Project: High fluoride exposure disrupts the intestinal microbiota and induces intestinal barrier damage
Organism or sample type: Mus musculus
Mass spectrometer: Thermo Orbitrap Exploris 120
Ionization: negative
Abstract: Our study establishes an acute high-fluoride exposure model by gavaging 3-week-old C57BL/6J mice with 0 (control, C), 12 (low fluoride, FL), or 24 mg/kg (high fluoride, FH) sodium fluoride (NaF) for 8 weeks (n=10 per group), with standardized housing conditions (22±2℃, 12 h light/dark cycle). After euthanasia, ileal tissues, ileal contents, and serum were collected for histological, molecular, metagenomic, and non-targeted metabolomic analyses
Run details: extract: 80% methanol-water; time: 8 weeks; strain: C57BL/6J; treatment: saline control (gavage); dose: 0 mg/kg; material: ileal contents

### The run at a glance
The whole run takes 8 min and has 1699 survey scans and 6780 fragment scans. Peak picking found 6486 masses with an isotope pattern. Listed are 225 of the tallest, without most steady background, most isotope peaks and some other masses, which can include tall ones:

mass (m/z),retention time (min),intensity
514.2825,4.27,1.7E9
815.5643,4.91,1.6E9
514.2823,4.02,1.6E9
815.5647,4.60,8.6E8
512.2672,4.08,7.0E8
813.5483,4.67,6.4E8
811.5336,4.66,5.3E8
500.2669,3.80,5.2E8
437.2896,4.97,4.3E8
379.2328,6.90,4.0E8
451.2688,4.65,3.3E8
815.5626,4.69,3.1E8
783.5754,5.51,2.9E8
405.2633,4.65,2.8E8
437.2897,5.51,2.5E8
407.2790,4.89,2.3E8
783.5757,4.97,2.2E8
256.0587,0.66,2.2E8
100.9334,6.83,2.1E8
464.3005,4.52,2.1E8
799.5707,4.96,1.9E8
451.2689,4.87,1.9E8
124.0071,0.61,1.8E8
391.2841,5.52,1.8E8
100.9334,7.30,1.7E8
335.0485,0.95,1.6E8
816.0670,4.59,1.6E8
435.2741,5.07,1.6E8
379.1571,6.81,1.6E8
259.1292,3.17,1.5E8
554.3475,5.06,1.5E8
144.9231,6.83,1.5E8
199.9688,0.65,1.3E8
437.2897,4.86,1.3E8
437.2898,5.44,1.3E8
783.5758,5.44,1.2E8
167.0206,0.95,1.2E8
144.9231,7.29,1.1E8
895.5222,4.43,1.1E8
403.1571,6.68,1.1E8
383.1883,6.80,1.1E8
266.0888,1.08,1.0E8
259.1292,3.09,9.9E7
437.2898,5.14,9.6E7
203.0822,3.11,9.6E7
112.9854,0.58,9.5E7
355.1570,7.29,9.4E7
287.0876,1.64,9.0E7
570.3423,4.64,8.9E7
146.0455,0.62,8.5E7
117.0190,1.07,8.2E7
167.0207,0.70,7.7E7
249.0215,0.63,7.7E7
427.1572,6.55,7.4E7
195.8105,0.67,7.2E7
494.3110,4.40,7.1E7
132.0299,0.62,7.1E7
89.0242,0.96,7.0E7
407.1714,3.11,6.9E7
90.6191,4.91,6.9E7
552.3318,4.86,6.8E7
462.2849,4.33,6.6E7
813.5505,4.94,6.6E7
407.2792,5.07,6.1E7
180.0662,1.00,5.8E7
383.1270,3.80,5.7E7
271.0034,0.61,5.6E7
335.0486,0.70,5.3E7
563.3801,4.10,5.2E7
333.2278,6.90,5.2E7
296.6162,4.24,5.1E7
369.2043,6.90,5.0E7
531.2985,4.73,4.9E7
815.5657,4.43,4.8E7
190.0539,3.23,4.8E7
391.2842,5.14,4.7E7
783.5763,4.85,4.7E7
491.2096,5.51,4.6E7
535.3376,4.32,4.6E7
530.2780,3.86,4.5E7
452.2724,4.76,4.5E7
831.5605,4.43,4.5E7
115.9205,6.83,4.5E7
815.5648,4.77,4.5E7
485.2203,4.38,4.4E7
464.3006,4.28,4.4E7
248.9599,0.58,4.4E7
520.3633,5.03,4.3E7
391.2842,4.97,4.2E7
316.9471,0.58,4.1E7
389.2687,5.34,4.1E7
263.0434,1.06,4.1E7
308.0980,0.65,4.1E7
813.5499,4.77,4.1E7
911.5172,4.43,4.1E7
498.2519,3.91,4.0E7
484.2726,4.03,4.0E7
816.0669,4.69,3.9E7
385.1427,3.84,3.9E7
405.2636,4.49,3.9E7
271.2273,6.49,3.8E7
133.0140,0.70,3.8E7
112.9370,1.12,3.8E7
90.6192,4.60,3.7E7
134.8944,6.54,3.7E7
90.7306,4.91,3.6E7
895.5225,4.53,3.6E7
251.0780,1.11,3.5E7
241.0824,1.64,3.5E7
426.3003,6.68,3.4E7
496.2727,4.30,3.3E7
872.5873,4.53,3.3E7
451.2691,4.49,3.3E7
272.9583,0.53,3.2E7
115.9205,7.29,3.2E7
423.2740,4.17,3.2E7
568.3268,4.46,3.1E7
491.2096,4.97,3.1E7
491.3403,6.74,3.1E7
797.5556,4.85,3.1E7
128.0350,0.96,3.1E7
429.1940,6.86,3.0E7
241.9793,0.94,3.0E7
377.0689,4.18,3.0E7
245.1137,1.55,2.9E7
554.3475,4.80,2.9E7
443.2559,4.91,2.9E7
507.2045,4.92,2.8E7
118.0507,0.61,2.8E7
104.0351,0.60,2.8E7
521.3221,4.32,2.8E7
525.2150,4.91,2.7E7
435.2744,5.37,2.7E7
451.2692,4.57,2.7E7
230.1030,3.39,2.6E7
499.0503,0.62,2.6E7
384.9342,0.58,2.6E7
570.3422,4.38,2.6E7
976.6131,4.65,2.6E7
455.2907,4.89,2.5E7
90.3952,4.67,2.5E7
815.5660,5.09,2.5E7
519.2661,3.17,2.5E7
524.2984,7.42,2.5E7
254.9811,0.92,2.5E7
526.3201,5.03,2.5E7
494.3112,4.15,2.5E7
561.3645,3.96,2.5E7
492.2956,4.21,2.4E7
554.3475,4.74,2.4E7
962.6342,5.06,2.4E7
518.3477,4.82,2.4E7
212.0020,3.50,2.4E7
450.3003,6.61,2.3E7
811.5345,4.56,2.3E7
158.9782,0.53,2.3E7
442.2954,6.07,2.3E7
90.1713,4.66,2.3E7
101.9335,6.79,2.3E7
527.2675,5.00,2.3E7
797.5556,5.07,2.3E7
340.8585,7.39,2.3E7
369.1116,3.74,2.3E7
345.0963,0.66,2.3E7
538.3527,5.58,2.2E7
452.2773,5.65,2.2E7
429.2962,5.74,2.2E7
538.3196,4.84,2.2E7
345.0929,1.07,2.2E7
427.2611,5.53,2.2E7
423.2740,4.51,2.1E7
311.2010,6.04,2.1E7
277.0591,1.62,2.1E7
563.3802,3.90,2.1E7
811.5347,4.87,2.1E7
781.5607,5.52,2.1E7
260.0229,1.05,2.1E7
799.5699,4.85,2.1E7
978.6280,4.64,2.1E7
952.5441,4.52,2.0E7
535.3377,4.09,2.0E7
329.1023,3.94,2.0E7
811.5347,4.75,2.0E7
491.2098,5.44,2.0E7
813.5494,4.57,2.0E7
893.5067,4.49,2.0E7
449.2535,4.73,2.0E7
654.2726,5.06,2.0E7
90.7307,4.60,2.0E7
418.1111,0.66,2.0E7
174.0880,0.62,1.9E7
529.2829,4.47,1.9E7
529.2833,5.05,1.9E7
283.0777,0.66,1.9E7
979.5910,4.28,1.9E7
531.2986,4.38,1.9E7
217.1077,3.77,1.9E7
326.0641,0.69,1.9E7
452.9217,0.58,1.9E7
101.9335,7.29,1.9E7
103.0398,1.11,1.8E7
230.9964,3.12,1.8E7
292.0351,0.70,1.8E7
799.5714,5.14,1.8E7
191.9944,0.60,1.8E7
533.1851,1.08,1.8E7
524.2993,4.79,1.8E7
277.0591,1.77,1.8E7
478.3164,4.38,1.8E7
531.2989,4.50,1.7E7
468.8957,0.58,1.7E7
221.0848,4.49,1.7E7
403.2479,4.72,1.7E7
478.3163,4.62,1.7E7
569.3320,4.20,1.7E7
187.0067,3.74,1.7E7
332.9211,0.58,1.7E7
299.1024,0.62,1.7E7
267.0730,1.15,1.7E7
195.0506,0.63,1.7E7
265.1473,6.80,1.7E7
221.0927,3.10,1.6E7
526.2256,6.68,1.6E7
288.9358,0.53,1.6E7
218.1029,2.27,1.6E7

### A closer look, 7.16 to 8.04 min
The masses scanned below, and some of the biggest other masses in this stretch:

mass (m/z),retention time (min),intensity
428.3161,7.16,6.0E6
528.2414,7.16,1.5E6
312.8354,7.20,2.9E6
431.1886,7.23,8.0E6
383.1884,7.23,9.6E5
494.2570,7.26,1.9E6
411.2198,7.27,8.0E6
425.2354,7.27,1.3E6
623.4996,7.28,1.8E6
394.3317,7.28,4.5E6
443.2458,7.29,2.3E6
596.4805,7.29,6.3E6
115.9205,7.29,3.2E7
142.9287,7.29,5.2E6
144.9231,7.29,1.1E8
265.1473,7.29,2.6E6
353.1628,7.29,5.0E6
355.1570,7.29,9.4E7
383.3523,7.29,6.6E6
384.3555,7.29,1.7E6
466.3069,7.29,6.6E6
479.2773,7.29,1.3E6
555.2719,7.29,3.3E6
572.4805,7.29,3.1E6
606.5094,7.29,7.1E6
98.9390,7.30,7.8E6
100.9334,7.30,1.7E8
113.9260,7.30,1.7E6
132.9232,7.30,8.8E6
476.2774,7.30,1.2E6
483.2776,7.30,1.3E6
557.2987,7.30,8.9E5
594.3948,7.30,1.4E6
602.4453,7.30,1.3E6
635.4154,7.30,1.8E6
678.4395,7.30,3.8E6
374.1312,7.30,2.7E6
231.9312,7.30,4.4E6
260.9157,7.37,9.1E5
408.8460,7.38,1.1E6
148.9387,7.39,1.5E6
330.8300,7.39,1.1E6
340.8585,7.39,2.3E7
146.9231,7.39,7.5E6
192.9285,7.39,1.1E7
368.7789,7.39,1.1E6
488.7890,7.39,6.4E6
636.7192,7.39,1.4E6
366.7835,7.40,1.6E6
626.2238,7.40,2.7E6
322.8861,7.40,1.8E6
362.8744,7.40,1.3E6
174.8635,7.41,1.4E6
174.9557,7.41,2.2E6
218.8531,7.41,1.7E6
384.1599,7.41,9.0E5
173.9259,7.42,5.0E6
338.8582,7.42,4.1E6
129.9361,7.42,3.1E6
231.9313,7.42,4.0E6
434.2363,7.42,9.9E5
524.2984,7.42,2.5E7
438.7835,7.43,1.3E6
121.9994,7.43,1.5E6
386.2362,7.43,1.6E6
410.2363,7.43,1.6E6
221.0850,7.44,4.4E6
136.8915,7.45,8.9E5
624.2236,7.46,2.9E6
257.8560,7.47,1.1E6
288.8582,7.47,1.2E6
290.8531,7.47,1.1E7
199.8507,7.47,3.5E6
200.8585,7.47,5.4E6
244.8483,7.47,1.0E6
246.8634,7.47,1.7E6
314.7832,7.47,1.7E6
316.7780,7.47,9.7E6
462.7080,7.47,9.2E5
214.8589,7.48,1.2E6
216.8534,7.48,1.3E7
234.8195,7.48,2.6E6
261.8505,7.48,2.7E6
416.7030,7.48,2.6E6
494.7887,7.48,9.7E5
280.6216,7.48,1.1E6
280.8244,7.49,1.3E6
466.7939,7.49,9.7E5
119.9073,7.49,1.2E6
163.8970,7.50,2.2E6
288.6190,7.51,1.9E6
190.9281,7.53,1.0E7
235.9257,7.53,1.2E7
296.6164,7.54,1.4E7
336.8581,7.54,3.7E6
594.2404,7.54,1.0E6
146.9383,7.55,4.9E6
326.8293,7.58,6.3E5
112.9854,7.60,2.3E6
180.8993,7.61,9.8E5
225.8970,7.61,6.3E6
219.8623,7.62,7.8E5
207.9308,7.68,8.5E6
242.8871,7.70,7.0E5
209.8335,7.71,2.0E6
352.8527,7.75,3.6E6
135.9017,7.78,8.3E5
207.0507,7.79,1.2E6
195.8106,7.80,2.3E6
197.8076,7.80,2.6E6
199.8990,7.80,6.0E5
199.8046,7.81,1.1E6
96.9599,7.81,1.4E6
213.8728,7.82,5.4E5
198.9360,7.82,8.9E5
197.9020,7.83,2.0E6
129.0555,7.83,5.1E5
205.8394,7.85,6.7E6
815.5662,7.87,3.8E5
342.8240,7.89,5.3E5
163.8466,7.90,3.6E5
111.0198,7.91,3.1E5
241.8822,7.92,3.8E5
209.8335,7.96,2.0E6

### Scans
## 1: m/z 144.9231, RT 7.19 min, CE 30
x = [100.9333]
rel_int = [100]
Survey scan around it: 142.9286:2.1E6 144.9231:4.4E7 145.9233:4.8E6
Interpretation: Likely inorganic or metal-containing ion. This scan alone may not settle the call.

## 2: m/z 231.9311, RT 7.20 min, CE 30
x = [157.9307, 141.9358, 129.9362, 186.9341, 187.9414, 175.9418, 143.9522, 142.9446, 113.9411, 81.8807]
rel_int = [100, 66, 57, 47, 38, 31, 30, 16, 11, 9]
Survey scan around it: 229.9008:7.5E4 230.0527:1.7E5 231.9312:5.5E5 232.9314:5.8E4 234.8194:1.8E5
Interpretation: Likely inorganic or metal-containing ion.

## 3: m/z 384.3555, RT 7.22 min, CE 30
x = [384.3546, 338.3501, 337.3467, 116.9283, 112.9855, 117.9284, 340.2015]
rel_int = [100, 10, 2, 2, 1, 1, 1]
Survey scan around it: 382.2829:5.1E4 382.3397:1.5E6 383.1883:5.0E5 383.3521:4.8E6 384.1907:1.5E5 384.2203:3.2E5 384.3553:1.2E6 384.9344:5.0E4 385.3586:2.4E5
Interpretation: The ion is C24H47O3-. What was isolated is the M+1 isotope of that ion.

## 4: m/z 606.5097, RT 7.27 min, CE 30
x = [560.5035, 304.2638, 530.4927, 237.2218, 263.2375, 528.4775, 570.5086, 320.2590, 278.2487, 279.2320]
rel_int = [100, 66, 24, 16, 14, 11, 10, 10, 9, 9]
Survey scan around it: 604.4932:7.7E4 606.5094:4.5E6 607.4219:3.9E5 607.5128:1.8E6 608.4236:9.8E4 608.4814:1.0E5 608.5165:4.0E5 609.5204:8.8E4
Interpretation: The ion is C37H68NO5-.
Peak formulas, by exact mass:
237.2218 C16H29O-
263.2375 C18H31O-
278.2487 C18H32NO-
279.2320 C18H31O2-
304.2638 C20H34NO-
320.2590 C20H34NO2-
528.4775 C35H62NO2- (C2H6O3 lost)
530.4927 C35H64NO2- (C2H4O3 lost)
560.5035 C36H66NO3- (CH2O2 lost)

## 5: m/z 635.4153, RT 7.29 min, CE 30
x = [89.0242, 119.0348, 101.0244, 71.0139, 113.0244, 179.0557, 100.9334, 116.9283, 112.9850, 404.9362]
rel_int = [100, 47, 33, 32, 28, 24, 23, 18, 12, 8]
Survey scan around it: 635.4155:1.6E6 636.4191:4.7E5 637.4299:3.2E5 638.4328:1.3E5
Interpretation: Tentative composition C36H59O9-.
Peak formulas, by exact mass:
71.0139 C3H3O2-
89.0242 C3H5O3-
101.0244 C4H5O3-
113.0244 C5H5O3-
119.0348 C4H7O4-
179.0557 C6H11O6-

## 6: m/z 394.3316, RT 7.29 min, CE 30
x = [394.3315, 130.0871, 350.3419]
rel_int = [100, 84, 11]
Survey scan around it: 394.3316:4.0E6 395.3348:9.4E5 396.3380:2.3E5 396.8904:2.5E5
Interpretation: Ion C24H44NO3-, likely [M-H]- of C24H45NO3; structure open.
Peak formulas, by exact mass:
130.0871 C6H12NO2-
350.3419 C23H44NO- (CO2 lost)
394.3315 C24H44NO3- (precursor)

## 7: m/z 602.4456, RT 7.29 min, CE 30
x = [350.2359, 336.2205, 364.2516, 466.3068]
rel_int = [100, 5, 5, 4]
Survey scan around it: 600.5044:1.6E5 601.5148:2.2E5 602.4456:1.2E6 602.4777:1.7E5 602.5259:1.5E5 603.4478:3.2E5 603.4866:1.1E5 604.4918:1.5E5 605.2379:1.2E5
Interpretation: Ion C33H64NO6S-, likely [M-H]- of C33H65NO6S; structure open. Class: Fatty Acyls.
Peak formulas, by exact mass:
336.2205 C16H34NO4S-
350.2359 C17H36NO4S-
364.2516 C18H38NO4S-

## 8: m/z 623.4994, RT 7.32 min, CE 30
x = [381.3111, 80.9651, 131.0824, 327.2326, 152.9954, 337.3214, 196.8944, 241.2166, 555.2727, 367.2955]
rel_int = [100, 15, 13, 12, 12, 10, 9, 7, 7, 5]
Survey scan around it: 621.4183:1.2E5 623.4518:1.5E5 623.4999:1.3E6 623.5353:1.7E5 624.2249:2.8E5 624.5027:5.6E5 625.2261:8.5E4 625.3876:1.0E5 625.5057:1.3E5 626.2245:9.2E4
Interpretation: Comes out with scan 4, and together they fit one molecule, C36H67NO3, as [M+HCOO]- there and [M+NO3]- here. Without that clue: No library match. Candidate ion formulas, none certain: C36H67N2O6- 0.48.

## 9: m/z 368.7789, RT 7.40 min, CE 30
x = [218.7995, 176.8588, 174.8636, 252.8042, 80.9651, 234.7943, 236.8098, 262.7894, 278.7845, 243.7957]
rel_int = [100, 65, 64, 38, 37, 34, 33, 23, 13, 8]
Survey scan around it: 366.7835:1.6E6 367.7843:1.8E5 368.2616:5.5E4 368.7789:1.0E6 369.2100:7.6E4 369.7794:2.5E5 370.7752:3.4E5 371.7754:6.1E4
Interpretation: Likely inorganic or metal-containing ion.

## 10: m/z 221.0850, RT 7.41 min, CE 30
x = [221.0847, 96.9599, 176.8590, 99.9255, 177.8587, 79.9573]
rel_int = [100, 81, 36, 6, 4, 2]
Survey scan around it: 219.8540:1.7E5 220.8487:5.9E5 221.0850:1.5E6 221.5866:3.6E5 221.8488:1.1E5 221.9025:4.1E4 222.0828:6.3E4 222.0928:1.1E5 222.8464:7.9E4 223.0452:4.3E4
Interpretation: Ion C9H17O4S-, likely [M-H]- of C9H18O4S; structure open. Class: Organic sulfuric acids and derivatives.
Peak formulas, by exact mass:
96.9599 HO4S-
221.0847 C9H17O4S- (precursor)

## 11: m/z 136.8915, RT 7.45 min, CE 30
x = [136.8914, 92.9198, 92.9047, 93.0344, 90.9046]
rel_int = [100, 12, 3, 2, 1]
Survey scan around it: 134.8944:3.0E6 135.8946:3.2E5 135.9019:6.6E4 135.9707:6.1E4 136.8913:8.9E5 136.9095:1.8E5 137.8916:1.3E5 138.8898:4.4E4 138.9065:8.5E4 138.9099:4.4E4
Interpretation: Likely inorganic or metal-containing ion.

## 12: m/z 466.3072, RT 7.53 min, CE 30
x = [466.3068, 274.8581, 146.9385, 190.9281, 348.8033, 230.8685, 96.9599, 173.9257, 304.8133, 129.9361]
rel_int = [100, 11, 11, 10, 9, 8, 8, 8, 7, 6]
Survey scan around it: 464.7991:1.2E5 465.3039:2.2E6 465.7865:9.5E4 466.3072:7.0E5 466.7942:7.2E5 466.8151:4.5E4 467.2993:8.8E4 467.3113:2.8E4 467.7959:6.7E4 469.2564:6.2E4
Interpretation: Tentative composition C27H45O4S-. What was isolated is the M+1 isotope of that ion. The spectrum may be mixed.

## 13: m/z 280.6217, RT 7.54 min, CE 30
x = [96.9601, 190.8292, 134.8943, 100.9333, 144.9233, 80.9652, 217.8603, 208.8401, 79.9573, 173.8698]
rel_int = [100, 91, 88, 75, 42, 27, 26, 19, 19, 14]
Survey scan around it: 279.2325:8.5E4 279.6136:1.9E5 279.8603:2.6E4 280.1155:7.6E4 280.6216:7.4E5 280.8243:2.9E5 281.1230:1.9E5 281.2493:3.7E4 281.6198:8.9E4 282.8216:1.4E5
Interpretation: Likely inorganic or metal-containing ion.

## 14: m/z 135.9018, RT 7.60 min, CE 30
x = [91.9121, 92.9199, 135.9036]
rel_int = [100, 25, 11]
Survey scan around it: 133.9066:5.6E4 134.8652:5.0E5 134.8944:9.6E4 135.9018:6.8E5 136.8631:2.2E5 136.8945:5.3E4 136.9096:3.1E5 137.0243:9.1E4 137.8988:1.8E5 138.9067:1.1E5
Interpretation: Likely inorganic or metal-containing ion.

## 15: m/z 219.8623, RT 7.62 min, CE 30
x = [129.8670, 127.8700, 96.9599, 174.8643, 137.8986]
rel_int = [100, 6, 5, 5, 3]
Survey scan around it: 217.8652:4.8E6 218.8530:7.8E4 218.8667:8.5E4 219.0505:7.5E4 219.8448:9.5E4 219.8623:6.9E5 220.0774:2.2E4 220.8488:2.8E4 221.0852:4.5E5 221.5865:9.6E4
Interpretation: Likely inorganic or metal-containing ion.

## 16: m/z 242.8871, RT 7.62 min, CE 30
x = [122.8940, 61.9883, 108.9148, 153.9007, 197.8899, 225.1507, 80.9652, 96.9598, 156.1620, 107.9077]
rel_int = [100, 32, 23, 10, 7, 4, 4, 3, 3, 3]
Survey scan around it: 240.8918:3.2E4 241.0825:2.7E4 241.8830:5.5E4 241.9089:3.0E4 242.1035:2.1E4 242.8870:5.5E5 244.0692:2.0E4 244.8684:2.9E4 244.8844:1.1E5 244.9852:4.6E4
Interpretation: Likely inorganic or metal-containing ion.

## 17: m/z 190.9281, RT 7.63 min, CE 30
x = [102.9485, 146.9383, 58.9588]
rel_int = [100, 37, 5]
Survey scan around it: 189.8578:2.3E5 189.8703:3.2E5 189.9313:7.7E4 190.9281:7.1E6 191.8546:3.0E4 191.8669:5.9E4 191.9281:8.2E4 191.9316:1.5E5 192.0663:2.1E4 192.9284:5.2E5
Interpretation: Likely inorganic or metal-containing ion.

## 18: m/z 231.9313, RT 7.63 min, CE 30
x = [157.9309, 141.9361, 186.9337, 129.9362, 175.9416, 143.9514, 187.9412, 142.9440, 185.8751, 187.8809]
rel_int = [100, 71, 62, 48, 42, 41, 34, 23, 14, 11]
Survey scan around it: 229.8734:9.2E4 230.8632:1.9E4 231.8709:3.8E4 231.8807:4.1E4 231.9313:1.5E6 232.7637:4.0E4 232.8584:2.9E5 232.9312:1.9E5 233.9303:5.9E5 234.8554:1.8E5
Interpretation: Likely inorganic or metal-containing ion.

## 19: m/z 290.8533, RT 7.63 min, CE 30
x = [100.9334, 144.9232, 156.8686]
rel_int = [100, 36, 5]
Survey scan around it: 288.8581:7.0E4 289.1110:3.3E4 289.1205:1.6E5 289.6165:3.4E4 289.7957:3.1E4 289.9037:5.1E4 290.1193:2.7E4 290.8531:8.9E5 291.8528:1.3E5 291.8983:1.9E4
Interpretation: Likely inorganic or metal-containing ion.

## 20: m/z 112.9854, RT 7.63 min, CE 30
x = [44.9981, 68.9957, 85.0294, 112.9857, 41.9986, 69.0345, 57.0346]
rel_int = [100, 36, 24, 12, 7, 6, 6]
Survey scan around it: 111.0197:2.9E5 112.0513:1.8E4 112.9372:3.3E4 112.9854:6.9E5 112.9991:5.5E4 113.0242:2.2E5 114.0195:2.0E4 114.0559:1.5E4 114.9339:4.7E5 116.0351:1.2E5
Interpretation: The ion is C2F3O2-. Much of the strong signal is not assigned to this ion.

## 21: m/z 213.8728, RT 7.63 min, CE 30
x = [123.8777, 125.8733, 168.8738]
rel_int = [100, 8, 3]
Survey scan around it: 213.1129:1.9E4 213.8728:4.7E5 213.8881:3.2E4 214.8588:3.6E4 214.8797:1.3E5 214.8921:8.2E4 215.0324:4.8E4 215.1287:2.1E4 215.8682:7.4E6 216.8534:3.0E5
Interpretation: Likely inorganic or metal-containing ion.

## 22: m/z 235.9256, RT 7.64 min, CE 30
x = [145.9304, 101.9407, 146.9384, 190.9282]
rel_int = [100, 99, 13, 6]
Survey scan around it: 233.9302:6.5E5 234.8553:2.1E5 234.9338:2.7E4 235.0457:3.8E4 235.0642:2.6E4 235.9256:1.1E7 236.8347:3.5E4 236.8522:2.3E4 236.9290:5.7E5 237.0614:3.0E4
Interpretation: Likely inorganic or metal-containing ion.

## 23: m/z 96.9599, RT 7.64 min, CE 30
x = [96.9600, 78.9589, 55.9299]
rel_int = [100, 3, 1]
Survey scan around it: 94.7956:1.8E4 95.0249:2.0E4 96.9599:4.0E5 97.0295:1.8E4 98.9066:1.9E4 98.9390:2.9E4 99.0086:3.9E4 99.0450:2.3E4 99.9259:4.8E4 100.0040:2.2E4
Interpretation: Tentative composition HO4S-. Possibly formed in the source.

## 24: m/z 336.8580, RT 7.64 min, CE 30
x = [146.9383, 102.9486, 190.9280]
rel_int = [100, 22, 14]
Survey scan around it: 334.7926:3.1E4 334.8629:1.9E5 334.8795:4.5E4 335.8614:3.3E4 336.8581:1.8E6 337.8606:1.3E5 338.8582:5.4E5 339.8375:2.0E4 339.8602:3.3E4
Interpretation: Likely inorganic or metal-containing ion.

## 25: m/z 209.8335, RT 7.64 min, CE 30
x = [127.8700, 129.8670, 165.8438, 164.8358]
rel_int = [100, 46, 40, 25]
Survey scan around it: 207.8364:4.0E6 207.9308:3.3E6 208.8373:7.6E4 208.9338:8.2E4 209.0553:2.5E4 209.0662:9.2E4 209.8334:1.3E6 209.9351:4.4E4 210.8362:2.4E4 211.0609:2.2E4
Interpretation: Likely inorganic or metal-containing ion.

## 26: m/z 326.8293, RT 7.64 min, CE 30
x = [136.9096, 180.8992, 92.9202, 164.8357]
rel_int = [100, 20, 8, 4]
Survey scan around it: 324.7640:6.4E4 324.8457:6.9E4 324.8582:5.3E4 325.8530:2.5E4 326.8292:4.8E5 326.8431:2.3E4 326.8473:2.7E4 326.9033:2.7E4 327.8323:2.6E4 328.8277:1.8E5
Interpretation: Likely inorganic or metal-containing ion.

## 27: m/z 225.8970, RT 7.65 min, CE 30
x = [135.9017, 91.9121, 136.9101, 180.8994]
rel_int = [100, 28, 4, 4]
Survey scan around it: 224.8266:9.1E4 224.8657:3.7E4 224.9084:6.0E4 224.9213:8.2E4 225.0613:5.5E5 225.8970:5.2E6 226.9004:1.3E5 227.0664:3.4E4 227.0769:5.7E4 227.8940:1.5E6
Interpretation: Likely inorganic or metal-containing ion.

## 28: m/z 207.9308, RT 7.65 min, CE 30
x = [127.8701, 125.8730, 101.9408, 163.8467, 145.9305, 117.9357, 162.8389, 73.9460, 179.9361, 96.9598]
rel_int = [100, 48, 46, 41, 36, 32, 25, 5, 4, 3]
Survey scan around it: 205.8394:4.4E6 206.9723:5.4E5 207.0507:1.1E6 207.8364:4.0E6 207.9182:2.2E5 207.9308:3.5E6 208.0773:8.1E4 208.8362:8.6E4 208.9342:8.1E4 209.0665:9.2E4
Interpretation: Likely inorganic or metal-containing ion. The spectrum may be mixed.

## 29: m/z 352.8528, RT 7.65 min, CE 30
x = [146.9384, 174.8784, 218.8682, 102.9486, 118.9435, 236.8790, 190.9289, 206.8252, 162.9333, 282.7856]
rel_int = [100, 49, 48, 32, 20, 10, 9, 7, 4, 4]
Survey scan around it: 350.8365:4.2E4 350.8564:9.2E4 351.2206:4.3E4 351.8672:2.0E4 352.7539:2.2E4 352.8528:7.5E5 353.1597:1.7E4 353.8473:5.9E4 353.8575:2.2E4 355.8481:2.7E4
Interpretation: Likely inorganic or metal-containing ion.

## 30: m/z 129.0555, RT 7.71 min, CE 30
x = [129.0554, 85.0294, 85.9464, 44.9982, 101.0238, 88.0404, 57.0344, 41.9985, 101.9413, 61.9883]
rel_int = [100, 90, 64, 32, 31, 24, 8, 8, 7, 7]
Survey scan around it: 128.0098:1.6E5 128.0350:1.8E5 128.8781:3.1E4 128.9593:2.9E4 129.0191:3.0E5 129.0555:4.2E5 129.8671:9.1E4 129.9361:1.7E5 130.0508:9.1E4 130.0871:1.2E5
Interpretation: The ion is C6H9O3-.
Peak formulas, by exact mass:
44.9982 CHO2- (C5H8O lost)
57.0344 C3H5O- (C3H4O2 lost)
85.0294 C4H5O2- (C2H4O lost)
101.0238 C4H5O3- (C2H4 lost)
129.0554 C6H9O3- (precursor)

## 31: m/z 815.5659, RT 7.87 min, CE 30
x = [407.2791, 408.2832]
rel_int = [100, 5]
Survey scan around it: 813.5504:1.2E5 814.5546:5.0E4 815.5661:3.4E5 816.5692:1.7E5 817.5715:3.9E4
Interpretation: Tentative composition C48H79O10-.
Peak formulas, by exact mass:
407.2791 C24H39O5-

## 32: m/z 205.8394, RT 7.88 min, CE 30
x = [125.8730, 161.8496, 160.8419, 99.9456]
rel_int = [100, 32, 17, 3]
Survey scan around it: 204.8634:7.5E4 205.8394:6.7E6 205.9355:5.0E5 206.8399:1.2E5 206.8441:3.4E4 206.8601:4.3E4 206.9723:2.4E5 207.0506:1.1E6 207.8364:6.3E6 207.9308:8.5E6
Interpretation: Likely inorganic or metal-containing ion.

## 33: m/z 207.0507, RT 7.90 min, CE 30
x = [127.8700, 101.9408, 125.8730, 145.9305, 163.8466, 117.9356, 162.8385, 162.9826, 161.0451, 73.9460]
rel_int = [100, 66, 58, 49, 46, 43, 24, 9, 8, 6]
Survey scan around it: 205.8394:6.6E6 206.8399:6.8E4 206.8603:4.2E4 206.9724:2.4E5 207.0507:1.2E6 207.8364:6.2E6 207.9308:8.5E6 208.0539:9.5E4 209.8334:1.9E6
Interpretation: The ion is C7H11O7-. Much of the strong signal is not assigned to this ion. The spectrum may be mixed.

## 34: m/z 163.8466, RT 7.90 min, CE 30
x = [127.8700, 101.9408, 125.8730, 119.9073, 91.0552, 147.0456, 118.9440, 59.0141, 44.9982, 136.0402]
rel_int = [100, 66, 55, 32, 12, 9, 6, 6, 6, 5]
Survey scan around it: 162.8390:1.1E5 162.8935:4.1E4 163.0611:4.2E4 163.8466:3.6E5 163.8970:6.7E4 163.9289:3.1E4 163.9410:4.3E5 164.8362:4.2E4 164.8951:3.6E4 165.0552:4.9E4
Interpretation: Likely inorganic or metal-containing ion. The spectrum may be mixed.

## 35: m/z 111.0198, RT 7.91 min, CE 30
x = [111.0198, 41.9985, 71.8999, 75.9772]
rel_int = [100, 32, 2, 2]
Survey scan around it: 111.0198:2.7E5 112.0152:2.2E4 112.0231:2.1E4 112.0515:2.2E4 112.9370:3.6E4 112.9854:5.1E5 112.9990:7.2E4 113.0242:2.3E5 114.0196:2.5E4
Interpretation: Ion C4H3N2O2-, likely [M-H]- of C4H4N2O2; structure open.
Chance of each structure for C4H4N2O2 [M-H]-:
Uracil, O=c1cc[nH]c(=O)[nH]1: 0.41
other: 0.59
Peak formulas, by exact mass:
41.9985 CNO- (C3H3NO lost)
111.0198 C4H3N2O2- (precursor)

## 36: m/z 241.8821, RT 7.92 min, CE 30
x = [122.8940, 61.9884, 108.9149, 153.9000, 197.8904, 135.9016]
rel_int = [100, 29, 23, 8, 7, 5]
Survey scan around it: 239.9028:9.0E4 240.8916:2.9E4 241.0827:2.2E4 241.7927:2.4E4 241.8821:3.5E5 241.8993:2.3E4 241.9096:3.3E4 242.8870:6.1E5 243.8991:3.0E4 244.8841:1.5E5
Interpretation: Likely inorganic or metal-containing ion.

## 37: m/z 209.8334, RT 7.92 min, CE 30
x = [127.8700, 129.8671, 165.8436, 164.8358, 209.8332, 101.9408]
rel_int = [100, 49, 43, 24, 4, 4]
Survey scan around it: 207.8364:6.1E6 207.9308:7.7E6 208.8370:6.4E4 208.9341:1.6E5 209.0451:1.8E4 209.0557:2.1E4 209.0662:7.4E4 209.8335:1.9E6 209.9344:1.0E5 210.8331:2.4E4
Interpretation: Likely inorganic or metal-containing ion.

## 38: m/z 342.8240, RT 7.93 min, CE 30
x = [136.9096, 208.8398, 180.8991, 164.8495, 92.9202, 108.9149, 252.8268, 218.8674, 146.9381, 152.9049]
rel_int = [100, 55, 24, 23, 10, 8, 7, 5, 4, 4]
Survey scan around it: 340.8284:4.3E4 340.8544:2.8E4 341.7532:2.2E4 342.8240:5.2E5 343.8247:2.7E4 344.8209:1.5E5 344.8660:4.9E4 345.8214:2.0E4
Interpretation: Likely inorganic or metal-containing ion.

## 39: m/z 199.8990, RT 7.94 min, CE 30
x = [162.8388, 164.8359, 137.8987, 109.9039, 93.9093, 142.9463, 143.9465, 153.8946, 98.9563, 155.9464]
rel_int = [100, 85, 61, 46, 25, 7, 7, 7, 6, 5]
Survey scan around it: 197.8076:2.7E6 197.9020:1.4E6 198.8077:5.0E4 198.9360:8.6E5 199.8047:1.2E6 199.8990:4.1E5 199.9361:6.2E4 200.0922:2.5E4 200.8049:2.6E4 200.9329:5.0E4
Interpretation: Likely inorganic or metal-containing ion. The spectrum may be mixed.

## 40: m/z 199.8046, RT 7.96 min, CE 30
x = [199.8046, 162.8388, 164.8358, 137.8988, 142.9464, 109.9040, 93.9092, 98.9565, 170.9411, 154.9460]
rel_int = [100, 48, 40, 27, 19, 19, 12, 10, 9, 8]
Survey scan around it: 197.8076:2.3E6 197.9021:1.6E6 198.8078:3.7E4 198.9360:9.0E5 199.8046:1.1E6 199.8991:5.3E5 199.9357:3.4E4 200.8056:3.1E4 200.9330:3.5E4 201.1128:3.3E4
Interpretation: Likely inorganic or metal-containing ion.

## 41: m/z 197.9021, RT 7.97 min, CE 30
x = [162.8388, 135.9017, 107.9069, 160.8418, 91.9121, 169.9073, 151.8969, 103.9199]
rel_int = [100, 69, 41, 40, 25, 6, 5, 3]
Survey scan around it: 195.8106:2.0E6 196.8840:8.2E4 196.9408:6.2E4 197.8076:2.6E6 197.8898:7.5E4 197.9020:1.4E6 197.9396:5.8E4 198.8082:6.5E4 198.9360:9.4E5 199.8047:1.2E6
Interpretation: Likely inorganic or metal-containing ion. The spectrum may be mixed.

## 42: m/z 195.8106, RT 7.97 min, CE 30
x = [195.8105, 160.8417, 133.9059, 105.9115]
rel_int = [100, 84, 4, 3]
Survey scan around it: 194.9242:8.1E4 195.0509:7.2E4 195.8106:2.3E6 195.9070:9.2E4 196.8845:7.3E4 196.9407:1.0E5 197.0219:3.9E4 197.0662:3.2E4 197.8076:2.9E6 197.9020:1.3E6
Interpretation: Likely inorganic or metal-containing ion.

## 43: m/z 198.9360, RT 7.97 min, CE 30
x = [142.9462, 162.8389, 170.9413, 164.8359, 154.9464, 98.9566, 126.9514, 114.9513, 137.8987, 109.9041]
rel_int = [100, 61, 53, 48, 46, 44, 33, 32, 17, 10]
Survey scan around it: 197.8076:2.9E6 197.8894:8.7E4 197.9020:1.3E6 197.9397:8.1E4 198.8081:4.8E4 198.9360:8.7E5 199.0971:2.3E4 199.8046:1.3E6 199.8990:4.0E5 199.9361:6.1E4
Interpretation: Likely inorganic or metal-containing ion.

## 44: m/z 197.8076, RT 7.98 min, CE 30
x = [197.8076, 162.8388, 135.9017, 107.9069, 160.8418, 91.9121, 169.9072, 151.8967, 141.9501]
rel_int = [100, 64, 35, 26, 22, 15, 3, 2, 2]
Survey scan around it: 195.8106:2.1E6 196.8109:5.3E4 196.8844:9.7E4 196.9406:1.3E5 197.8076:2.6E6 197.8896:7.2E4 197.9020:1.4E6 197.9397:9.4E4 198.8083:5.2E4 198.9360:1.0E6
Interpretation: Likely inorganic or metal-containing ion.

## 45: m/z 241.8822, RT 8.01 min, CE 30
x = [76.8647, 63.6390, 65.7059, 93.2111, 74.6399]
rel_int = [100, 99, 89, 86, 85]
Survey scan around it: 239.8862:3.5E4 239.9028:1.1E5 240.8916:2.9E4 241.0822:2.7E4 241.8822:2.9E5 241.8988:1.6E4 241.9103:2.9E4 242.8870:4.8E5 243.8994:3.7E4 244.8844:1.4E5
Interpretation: Likely inorganic or metal-containing ion. This scan alone may not settle the call.

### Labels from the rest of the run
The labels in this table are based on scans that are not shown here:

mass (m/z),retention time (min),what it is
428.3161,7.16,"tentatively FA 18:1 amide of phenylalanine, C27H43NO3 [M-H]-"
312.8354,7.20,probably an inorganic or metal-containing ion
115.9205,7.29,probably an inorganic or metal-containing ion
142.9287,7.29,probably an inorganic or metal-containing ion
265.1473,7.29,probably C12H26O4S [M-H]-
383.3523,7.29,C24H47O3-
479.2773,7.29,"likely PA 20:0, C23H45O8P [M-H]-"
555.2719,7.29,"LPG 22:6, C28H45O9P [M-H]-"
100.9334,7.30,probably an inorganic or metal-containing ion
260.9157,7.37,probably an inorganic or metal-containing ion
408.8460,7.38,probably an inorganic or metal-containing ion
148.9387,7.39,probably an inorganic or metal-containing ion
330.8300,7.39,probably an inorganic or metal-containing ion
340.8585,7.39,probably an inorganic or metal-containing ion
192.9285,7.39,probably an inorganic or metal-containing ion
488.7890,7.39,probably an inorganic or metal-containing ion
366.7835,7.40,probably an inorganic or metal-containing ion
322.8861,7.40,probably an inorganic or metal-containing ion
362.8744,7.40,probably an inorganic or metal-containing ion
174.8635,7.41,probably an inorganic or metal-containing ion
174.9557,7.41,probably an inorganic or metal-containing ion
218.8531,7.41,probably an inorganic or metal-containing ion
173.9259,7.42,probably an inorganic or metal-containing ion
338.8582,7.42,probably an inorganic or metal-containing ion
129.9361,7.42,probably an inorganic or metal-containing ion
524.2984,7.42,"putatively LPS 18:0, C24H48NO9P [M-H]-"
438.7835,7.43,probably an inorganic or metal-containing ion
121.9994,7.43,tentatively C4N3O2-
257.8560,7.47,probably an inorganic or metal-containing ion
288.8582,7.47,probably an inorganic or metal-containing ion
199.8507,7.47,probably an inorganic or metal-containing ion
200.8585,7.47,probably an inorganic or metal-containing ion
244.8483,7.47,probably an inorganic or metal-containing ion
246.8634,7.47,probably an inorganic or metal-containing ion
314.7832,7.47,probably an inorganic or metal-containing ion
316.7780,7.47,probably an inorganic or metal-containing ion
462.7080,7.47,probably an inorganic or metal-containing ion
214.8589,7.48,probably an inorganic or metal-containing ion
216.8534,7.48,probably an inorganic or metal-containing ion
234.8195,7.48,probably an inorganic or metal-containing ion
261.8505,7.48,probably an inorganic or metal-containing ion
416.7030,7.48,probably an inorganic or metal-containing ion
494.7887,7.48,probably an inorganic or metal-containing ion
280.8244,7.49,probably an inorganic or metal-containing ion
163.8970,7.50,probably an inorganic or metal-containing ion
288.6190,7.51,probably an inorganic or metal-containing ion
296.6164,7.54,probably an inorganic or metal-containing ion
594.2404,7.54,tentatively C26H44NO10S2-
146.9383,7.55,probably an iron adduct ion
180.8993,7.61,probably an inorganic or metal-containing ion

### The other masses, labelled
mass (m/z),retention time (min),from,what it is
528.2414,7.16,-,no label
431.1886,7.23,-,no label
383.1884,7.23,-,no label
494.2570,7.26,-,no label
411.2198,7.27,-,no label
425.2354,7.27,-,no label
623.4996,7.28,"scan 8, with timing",probably [M+NO3]- of the molecule that gives 606.5094 (C36H67NO3)
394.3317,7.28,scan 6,probably C24H45NO3 [M-H]-
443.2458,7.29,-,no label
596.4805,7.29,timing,probably [M+Cl]- of the molecule that gives 606.5094 (C36H67NO3)
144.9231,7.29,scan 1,probably an inorganic or metal-containing ion
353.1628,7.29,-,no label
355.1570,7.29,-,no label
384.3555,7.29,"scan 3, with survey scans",probably an isotope peak of 383.3523
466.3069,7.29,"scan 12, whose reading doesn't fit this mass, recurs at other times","no label (perhaps background, or a peak's tail)"
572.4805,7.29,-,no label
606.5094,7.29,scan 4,"C37H68NO5-, which with 596.4805 and 623.4996 fits [M+HCOO]- of C36H67NO3"
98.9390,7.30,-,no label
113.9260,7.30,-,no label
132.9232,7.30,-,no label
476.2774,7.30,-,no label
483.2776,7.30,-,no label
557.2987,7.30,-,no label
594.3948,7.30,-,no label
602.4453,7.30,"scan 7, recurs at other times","probably C33H65NO6S [M-H]- (perhaps background, or a peak's tail)"
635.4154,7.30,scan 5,tentatively C36H59O9-
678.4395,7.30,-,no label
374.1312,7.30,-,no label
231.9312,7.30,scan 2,probably an inorganic or metal-containing ion
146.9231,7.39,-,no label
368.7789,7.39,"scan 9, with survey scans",probably an isotope peak of 366.7835
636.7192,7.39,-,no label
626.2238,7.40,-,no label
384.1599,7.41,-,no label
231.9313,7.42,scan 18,probably an inorganic or metal-containing ion
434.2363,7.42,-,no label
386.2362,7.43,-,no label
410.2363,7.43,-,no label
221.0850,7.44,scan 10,probably C9H18O4S [M-H]-
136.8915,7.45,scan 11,probably an inorganic or metal-containing ion
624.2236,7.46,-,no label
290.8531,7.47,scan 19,probably an inorganic or metal-containing ion
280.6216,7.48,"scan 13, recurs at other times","probably an inorganic or metal-containing ion (perhaps background, or a peak's tail)"
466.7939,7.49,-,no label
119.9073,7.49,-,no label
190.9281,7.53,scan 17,probably an inorganic or metal-containing ion
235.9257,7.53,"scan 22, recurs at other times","probably an inorganic or metal-containing ion (perhaps background, or a peak's tail)"
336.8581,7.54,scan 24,probably an inorganic or metal-containing ion
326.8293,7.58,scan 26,probably an inorganic or metal-containing ion
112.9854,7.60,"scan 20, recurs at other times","probably C2F3O2- (the spectrum may be mixed) (perhaps background, or a peak's tail)"
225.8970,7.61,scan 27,probably an inorganic or metal-containing ion
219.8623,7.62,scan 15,probably an inorganic or metal-containing ion
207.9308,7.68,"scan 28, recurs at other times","probably an inorganic or metal-containing ion (perhaps background, or a peak's tail)"
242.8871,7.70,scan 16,probably an inorganic or metal-containing ion
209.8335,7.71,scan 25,probably an inorganic or metal-containing ion
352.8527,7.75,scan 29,probably an inorganic or metal-containing ion
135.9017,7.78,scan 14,probably an inorganic or metal-containing ion
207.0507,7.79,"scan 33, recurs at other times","probably C7H11O7- (the spectrum may be mixed) (perhaps background, or a peak's tail)"
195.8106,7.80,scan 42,probably an inorganic or metal-containing ion
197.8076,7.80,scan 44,probably an inorganic or metal-containing ion
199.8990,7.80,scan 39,probably an inorganic or metal-containing ion
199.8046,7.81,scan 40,probably an inorganic or metal-containing ion
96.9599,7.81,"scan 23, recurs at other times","tentatively HO4S- (perhaps background, or a peak's tail)"
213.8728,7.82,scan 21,probably an inorganic or metal-containing ion
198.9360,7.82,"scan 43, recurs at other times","probably an inorganic or metal-containing ion (perhaps background, or a peak's tail)"
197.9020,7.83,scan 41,probably an inorganic or metal-containing ion
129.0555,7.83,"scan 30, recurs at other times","C6H9O3- (perhaps background, or a peak's tail)"
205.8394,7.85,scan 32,probably an inorganic or metal-containing ion
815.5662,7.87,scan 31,tentatively C48H79O10-
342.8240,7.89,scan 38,probably an inorganic or metal-containing ion
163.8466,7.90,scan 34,probably an inorganic or metal-containing ion
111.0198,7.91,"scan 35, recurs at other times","probably C4H4N2O2 [M-H]- (perhaps background, or a peak's tail)"
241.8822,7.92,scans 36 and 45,probably an inorganic or metal-containing ion
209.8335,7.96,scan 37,probably an inorganic or metal-containing ion

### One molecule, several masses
- At 7.29 min, 3 masses probably come from one molecule, C36H67NO3: 606.5094 [M+HCOO]-, 596.4805 [M+Cl]- and 623.4996 [M+NO3]-.